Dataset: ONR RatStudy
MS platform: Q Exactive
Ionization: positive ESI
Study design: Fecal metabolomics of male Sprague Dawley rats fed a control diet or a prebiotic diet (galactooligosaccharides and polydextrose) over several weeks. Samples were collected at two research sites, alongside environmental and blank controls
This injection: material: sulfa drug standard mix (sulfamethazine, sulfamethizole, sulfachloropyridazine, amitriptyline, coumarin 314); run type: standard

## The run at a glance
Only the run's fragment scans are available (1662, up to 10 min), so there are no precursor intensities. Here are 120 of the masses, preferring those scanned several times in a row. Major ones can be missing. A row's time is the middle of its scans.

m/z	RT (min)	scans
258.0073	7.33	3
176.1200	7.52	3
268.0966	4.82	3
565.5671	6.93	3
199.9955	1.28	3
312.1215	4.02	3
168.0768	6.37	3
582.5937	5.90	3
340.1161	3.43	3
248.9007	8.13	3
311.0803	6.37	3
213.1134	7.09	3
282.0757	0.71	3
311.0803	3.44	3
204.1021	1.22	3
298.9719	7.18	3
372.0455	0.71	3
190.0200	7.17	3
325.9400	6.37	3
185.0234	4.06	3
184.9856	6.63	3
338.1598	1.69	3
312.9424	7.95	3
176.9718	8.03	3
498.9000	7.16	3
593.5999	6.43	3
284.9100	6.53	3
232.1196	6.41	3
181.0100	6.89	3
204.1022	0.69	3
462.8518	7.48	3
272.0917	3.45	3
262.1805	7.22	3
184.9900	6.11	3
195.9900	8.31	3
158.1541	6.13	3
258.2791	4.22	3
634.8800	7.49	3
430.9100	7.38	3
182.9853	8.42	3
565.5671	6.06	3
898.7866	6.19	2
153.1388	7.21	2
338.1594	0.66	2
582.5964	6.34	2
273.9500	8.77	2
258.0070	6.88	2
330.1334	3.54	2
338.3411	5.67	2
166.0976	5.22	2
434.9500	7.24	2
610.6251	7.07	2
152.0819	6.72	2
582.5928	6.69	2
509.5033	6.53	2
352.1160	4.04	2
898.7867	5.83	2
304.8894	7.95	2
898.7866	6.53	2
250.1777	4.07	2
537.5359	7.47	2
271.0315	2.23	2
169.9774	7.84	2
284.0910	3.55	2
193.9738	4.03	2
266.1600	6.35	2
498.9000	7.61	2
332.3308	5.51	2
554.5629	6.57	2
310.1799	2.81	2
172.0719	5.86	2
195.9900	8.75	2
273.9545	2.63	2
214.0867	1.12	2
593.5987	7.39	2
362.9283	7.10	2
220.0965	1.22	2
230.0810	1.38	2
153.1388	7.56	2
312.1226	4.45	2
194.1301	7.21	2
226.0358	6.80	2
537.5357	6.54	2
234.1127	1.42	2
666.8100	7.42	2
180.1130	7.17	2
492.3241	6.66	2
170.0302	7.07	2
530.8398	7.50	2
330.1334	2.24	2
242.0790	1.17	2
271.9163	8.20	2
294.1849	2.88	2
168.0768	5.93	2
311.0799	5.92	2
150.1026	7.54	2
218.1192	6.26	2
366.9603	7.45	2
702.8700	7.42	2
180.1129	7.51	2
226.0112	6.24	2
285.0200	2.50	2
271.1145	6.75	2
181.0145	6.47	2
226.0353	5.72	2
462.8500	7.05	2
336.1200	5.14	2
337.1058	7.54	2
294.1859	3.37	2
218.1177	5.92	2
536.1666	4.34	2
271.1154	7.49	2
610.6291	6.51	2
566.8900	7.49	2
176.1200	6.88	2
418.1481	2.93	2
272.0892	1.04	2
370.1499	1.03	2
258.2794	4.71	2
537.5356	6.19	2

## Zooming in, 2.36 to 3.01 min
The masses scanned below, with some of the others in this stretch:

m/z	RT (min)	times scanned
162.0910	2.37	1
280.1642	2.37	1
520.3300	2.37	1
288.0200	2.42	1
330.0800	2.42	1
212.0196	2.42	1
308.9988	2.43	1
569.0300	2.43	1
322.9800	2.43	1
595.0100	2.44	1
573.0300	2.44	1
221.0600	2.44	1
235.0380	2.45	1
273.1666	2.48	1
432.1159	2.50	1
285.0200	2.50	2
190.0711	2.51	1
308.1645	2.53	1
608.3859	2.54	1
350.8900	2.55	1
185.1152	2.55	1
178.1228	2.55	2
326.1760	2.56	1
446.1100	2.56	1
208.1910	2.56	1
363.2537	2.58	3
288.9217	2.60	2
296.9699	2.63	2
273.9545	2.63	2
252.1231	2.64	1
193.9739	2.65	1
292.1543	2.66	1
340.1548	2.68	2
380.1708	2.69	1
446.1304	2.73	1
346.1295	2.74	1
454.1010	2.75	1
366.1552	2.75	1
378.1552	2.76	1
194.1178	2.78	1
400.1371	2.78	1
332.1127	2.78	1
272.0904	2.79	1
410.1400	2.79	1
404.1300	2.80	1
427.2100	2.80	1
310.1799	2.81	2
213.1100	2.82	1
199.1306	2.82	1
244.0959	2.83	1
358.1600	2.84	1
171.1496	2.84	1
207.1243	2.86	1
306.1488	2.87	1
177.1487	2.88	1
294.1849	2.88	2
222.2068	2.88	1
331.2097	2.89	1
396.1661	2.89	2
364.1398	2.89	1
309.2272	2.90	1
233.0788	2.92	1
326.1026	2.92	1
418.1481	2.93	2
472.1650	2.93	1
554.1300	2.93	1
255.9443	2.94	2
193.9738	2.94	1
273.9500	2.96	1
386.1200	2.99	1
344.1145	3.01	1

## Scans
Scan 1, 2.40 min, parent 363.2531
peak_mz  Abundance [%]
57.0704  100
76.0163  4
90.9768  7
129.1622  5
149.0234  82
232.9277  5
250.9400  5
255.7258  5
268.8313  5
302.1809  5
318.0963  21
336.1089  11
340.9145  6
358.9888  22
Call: Best ion formula, uncertain: C22H35O4+. Confidence 0.80.
Chance of each structure for C22H34O4 [M+H]+:
Diisoheptyl phthalate, CC(C)CCCCOC(=O)c1ccccc1C(=O)OCCCCC(C)C, p=26%
Diheptyl phthalate, CCCCCCCOC(=O)c1ccccc1C(=O)OCCCCCCC, p=11%
bis(4-methylhexyl) benzene-1,2-dicarboxylate, CCC(C)CCCOC(=O)c1ccccc1C(=O)OCCCC(C)CC, p=4%
other, p=59%
Fragment ions:
57.0704 C4H9+
149.0234 C8H5O3+

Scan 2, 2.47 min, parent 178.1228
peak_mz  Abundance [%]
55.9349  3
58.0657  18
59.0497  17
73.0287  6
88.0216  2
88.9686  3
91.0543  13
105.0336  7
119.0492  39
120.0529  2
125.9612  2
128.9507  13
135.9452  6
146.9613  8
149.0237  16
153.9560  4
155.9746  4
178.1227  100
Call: Tentatively trimethyl(phenacyl)azanium, C[N+](C)(C)CC(=O)c1ccccc1 (C11H16NO, [M]+). Confidence 0.62.
Chance of each structure for C11H16NO [M]+:
trimethyl(phenacyl)azanium, C[N+](C)(C)CC(=O)c1ccccc1, p=62%
other, p=38%
Fragment ions:
58.0657 C3H8N+
59.0497 C3H7O+
91.0543 C7H7+
105.0336 C7H5O+
119.0492 C8H7O+
178.1227 precursor

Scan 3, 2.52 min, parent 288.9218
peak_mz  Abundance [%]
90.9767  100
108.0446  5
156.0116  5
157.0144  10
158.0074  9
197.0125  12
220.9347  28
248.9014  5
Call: Reads as inorganic or metal-containing ion. Confidence 0.80.

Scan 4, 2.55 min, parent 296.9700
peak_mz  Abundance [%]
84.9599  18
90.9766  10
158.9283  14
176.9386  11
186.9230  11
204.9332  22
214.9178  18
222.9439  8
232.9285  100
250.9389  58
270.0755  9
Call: Reads as inorganic or metal-containing ion. Confidence 0.80.

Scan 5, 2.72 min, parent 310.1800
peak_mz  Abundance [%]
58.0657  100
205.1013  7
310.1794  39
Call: The ion is C20H24NO2+. Confidence 1.00.
Fragment ions:
58.0657 C3H8N+
205.1013 C16H13+
310.1794 precursor

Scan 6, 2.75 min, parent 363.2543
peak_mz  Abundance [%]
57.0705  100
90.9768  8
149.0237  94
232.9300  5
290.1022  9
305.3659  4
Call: Ion C22H35O4+, likely [M+H]+ of C22H34O4; structure open. Confidence 0.99.
Chance of each structure for C22H34O4 [M+H]+:
Diisoheptyl phthalate, CC(C)CCCCOC(=O)c1ccccc1C(=O)OCCCCC(C)C, p=24%
Diheptyl phthalate, CCCCCCCOC(=O)c1ccccc1C(=O)OCCCCCCC, p=23%
other, p=53%
Fragment ions:
57.0705 C4H9+
149.0237 C8H5O3+

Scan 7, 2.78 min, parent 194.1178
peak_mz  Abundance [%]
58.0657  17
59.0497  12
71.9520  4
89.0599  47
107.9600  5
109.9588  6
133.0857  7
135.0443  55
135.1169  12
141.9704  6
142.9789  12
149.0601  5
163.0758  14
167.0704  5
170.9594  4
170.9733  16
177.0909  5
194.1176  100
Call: Ion C11H16NO2+, likely [M+H]+ of C11H15NO2; structure open. Confidence 0.97.
Chance of each structure for C11H15NO2 [M+H]+:
CNC(C)Cc1cccc(C(=O)O)c1 (in silico), p=15%
other, p=85%
Fragment ions:
58.0657 C3H8N+
59.0497 C3H7O+
135.0443 C8H7O2+
135.1169 C10H15+
149.0601 C9H9O2+
163.0758 C10H11O2+
177.0909 C11H13O2+
194.1176 precursor

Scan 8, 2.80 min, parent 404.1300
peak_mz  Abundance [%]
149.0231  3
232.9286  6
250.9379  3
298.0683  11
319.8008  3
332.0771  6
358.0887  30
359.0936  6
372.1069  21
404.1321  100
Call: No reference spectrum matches. Tentative formulas, best first: C15H22N3O10+, score 0.17; C17H27NO6PS+, score 0.14. Precursor loses C2H6O to 358.0887.

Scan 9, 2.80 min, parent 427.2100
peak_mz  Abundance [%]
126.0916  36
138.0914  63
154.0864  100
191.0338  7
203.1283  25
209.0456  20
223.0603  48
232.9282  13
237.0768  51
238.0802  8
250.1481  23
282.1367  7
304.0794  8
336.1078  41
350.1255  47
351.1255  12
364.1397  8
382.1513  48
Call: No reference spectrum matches. No confident formula. Precursor loses C2H7N to 382.1513.

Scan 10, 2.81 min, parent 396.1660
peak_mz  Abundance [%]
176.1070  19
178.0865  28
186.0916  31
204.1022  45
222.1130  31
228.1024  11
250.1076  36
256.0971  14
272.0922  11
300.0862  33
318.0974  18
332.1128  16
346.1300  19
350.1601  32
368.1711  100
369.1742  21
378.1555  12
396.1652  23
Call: Ion C19H26NO8+, likely [M+H]+ of C19H25NO8; structure open. Confidence 0.89.
Fragment ions:
176.1070 C11H14NO+
178.0865 C10H12NO2+
186.0916 C12H12NO+
204.1022 C12H14NO2+
222.1130 C12H16NO3+
228.1024 C14H14NO2+
250.1076 C13H16NO4+
300.0862 C16H14NO5+
318.0974 C16H16NO6+
332.1128 C17H18NO6+
346.1300 C18H20NO6+
350.1601 C18H24NO6+
368.1711 C18H26NO7+
378.1555 C19H24NO7+
396.1652 precursor

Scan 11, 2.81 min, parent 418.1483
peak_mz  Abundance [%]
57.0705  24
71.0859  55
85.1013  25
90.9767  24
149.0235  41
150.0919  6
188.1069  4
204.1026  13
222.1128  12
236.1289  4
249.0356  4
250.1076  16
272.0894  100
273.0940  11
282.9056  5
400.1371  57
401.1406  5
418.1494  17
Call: Comes out with scan 10, and together they fit one molecule, C19H25NO8, as [M+H]+ there and [M+Na]+ here. That would make the ion C19H25NNaO8+.
Fragment ions:
57.0705 C4H9+
71.0859 C5H11+
85.1013 C6H13+
149.0235 C8H5O3+
150.0919 C9H12NO+
188.1069 C12H14NO+
204.1026 C12H14NO2+
222.1128 C12H16NO3+
236.1289 C13H18NO3+
249.0356 C10H10NaO6+
272.0894 C13H15NNaO4+
400.1371 C19H23NNaO7+
418.1494 precursor

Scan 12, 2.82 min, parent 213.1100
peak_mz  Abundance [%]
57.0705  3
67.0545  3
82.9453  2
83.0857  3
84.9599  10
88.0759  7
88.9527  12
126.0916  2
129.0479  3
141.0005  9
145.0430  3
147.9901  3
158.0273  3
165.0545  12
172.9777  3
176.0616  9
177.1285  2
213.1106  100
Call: Best ion formula, uncertain: C9H18NaO4+. This spectrum alone may not be enough to confirm it.

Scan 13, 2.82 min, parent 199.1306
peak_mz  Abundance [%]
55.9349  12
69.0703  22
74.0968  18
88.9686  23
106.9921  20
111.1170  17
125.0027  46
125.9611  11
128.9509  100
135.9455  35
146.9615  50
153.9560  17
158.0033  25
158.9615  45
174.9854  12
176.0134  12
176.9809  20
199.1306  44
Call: Best ion formula, uncertain: C9H20NaO3+. This ion alone may not settle the call. Some main peaks are unassigned, so the spectrum may be mixed.

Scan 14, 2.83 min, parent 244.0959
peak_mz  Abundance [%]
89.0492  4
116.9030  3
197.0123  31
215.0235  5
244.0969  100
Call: Best ion formula, uncertain: C12H15NNaO3+. This ion alone may not settle the call.

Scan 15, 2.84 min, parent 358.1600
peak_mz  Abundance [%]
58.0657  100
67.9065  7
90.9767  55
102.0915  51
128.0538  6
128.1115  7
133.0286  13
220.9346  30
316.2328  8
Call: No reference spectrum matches. Tentative formulas, best first: C17H29NO3PS+, score 0.10. By mass alone: 58.0657 C3H8N+.

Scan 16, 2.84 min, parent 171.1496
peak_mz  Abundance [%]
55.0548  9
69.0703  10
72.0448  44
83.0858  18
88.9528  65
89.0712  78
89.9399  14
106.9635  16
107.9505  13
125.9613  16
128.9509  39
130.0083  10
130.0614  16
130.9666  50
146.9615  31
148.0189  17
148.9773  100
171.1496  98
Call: Best ion formula, uncertain: C9H19N2O+. This scan alone may not settle the call. Some main peaks are unassigned, so the spectrum may be mixed.

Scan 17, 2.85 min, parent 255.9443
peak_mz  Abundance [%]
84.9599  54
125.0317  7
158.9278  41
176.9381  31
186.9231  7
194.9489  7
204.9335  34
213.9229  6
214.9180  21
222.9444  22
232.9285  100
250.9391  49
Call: Reads as inorganic or metal-containing ion. Confidence 0.80.

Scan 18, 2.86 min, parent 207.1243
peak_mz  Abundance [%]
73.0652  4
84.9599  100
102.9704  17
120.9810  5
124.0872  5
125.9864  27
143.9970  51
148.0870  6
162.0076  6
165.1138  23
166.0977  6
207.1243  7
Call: Best ion formula, uncertain: C10H15N4O+. This spectrum alone may not be enough to confirm it. Some main peaks are unassigned, so the spectrum may be mixed.

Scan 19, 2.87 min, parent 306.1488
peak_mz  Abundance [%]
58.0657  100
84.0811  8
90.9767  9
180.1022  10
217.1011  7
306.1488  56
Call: Best ion formula, uncertain: C20H20NO2+. Confidence 0.57.
Fragment ions:
58.0657 C3H8N+
84.0811 C5H10N+
180.1022 C10H14NO2+
217.1011 C17H13+
306.1488 precursor

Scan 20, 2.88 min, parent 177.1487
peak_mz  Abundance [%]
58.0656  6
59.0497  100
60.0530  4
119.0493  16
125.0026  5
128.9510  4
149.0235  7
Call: Ion C9H21O3+, likely [M+H]+ of C9H20O3; structure open. Confidence 0.80.
Chance of each structure for C9H20O3 [M+H]+:
1-(1-propoxypropan-2-yloxy)propan-2-ol, CCCOCC(C)OCC(C)O, p=21%
other, p=79%
Fragment ions:
59.0497 C3H7O+

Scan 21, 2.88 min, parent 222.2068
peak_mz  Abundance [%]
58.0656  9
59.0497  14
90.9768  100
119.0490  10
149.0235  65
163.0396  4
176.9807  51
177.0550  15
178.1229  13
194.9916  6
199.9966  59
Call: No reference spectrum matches. No confident formula.

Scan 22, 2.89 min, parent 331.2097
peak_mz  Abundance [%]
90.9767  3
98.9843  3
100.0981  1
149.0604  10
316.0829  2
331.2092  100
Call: The ion is C15H32NaO6+. This ion alone may not settle the call.

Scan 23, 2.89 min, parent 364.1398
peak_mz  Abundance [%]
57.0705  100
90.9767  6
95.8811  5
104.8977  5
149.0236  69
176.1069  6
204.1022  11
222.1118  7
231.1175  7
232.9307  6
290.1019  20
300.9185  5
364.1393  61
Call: Best ion formula, uncertain: C18H22NO7+. This ion alone may not settle the call. Confidence 0.85.
Fragment ions:
57.0705 C4H9+
149.0236 C8H5O3+
176.1069 C11H14NO+
204.1022 C12H14NO2+
222.1118 C12H16NO3+
290.1019 C15H16NO5+
364.1393 precursor

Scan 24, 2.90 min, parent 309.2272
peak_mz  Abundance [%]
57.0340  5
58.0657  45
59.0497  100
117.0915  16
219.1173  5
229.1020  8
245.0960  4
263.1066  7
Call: Best ion formula, uncertain: C15H33O6+. This ion alone may not settle the call. Confidence 0.80.
Fragment ions:
57.0340 C3H5O+
59.0497 C3H7O+
117.0915 C6H13O2+

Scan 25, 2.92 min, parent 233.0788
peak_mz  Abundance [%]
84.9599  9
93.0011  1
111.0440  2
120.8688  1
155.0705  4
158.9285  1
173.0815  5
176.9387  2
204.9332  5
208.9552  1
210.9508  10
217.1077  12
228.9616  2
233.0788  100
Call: Best ion formula, uncertain: C11H14NaO4+. This scan alone may not settle the call.

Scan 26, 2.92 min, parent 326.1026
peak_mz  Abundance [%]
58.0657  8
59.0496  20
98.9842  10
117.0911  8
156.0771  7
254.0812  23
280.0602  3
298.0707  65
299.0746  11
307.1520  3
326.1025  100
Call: Ion C18H16NO5+, likely [M+H]+ of C18H15NO5; structure open. Confidence 0.78.
Fragment ions:
58.0657 C3H8N+
59.0496 C3H7O+
254.0812 C15H12NO3+
280.0602 C16H10NO4+
298.0707 C16H12NO5+
326.1025 precursor

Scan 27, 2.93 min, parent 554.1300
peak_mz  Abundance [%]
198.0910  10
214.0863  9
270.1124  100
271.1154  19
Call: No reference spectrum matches. Tentative formulas, best first: C27H24NO12+, score 0.27.

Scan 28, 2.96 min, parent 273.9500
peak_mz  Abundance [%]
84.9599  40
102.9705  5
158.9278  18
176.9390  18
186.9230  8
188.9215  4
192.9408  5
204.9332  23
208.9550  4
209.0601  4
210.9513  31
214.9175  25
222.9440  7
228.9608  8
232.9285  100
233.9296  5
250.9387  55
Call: Reads as inorganic or metal-containing ion. Confidence 0.80.

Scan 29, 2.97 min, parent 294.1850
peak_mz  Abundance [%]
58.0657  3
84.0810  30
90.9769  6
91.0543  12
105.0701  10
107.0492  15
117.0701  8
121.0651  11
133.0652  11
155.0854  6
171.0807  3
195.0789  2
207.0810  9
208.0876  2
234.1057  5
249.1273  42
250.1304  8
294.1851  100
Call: Ion C20H24NO+, likely [M+H]+ of C20H23NO; structure open. Confidence 0.98. Class: Dibenzocycloheptenes.
Fragment ions:
58.0657 C3H8N+
84.0810 C5H10N+
91.0543 C7H7+
105.0701 C8H9+
107.0492 C7H7O+
117.0701 C9H9+
121.0651 C8H9O+
133.0652 C9H9O+
155.0854 C12H11+
171.0807 C12H11O+
195.0789 C14H11O+
207.0810 C15H11O+
249.1273 C18H17O+
294.1851 precursor

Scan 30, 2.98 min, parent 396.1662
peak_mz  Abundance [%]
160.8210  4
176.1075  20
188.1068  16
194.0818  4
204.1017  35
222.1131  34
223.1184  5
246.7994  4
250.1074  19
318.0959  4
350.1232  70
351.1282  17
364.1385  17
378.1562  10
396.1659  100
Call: The ion is C19H26NO8+. Confidence 0.96.
Fragment ions:
176.1075 C11H14NO+
188.1068 C12H14NO+
194.0818 C10H12NO3+
204.1017 C12H14NO2+
222.1131 C12H16NO3+
250.1074 C13H16NO4+
318.0959 C16H16NO6+
350.1232 C17H20NO7+
364.1385 C18H22NO7+
378.1562 C19H24NO7+
396.1659 precursor

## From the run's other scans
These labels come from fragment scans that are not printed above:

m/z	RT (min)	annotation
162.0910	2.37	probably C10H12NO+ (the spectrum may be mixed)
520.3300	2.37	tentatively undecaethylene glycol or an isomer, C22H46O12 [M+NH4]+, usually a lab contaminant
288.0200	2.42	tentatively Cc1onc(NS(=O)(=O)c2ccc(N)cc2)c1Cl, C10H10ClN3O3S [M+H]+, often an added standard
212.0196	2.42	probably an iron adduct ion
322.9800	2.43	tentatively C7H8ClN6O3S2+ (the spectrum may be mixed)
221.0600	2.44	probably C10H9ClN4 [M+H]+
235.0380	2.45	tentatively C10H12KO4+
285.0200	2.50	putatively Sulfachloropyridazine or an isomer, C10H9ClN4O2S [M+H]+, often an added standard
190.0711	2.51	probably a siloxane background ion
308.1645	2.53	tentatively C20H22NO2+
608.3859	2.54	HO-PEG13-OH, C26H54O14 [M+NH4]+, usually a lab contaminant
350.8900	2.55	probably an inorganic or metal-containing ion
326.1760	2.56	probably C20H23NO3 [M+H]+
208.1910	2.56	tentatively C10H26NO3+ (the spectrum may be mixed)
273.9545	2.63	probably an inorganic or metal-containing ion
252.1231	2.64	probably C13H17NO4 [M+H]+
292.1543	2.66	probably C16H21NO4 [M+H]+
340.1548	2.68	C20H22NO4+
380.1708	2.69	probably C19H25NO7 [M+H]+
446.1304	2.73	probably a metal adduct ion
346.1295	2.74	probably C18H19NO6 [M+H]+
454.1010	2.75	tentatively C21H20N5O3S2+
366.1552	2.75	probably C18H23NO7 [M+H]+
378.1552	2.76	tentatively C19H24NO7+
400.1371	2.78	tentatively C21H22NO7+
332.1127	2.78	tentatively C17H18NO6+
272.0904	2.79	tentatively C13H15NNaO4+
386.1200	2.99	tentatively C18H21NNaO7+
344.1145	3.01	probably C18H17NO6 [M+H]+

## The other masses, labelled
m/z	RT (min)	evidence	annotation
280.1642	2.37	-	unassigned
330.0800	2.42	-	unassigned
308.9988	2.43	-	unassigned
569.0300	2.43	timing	probably [2M+H]+ of the molecule that gives 285.0200 (putatively Sulfachloropyridazine or an isomer), often an added standard
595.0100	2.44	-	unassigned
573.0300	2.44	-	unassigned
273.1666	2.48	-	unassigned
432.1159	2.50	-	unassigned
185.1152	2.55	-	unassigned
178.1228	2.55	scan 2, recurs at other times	tentatively trimethyl(phenacyl)azanium, C11H16NO [M]+ (perhaps background, or a peak's tail)
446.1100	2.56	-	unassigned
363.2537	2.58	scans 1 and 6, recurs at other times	probably C22H34O4 [M+H]+ (perhaps background, or a peak's tail)
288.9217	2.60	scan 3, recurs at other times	probably an inorganic or metal-containing ion (perhaps background, or a peak's tail)
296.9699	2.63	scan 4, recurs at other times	probably an inorganic or metal-containing ion (perhaps background, or a peak's tail)
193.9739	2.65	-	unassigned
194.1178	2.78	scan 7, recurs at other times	probably C11H15NO2 [M+H]+ (perhaps background, or a peak's tail)
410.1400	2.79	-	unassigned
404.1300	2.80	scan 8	unassigned
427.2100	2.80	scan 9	unassigned
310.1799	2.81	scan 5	C20H24NO2+
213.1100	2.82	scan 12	tentatively C9H18NaO4+
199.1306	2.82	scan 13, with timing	probably [M+Na]+ of the molecule that gives 177.1487 (C9H20O3)
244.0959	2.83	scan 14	tentatively C12H15NNaO3+
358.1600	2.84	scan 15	unassigned
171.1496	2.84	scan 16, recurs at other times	tentatively C9H19N2O+ (the spectrum may be mixed) (perhaps background, or a peak's tail)
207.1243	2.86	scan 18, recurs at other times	tentatively C10H15N4O+ (the spectrum may be mixed) (perhaps background, or a peak's tail)
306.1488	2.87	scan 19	tentatively C20H20NO2+
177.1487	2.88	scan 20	probably C9H20O3 [M+H]+
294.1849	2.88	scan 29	probably C20H23NO [M+H]+
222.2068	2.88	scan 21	unassigned
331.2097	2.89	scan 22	probably C15H32NaO6+
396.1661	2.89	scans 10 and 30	probably C19H25NO8 [M+H]+
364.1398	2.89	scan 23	tentatively C18H22NO7+
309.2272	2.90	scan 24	tentatively C15H33O6+
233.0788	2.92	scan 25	tentatively C11H14NaO4+
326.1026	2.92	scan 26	probably C18H15NO5 [M+H]+
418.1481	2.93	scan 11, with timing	probably [M+Na]+ of the molecule that gives 396.1661 (C19H25NO8)
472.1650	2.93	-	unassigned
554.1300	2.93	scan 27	unassigned
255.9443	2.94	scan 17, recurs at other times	probably an inorganic or metal-containing ion (perhaps background, or a peak's tail)
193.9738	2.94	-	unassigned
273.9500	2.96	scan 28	probably an inorganic or metal-containing ion

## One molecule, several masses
- At 2.50 min, 2 masses probably come from one molecule, putatively Sulfachloropyridazine or an isomer (C10H9ClN4O2S), often an added standard: 285.0200 [M+H]+ and 569.0300 [2M+H]+.
- At 2.88 min, 2 masses probably come from one molecule, C9H20O3: 177.1487 [M+H]+ and 199.1306 [M+Na]+.
- At 2.89 min, 2 masses probably come from one molecule, C19H25NO8: 396.1661 [M+H]+ and 418.1481 [M+Na]+.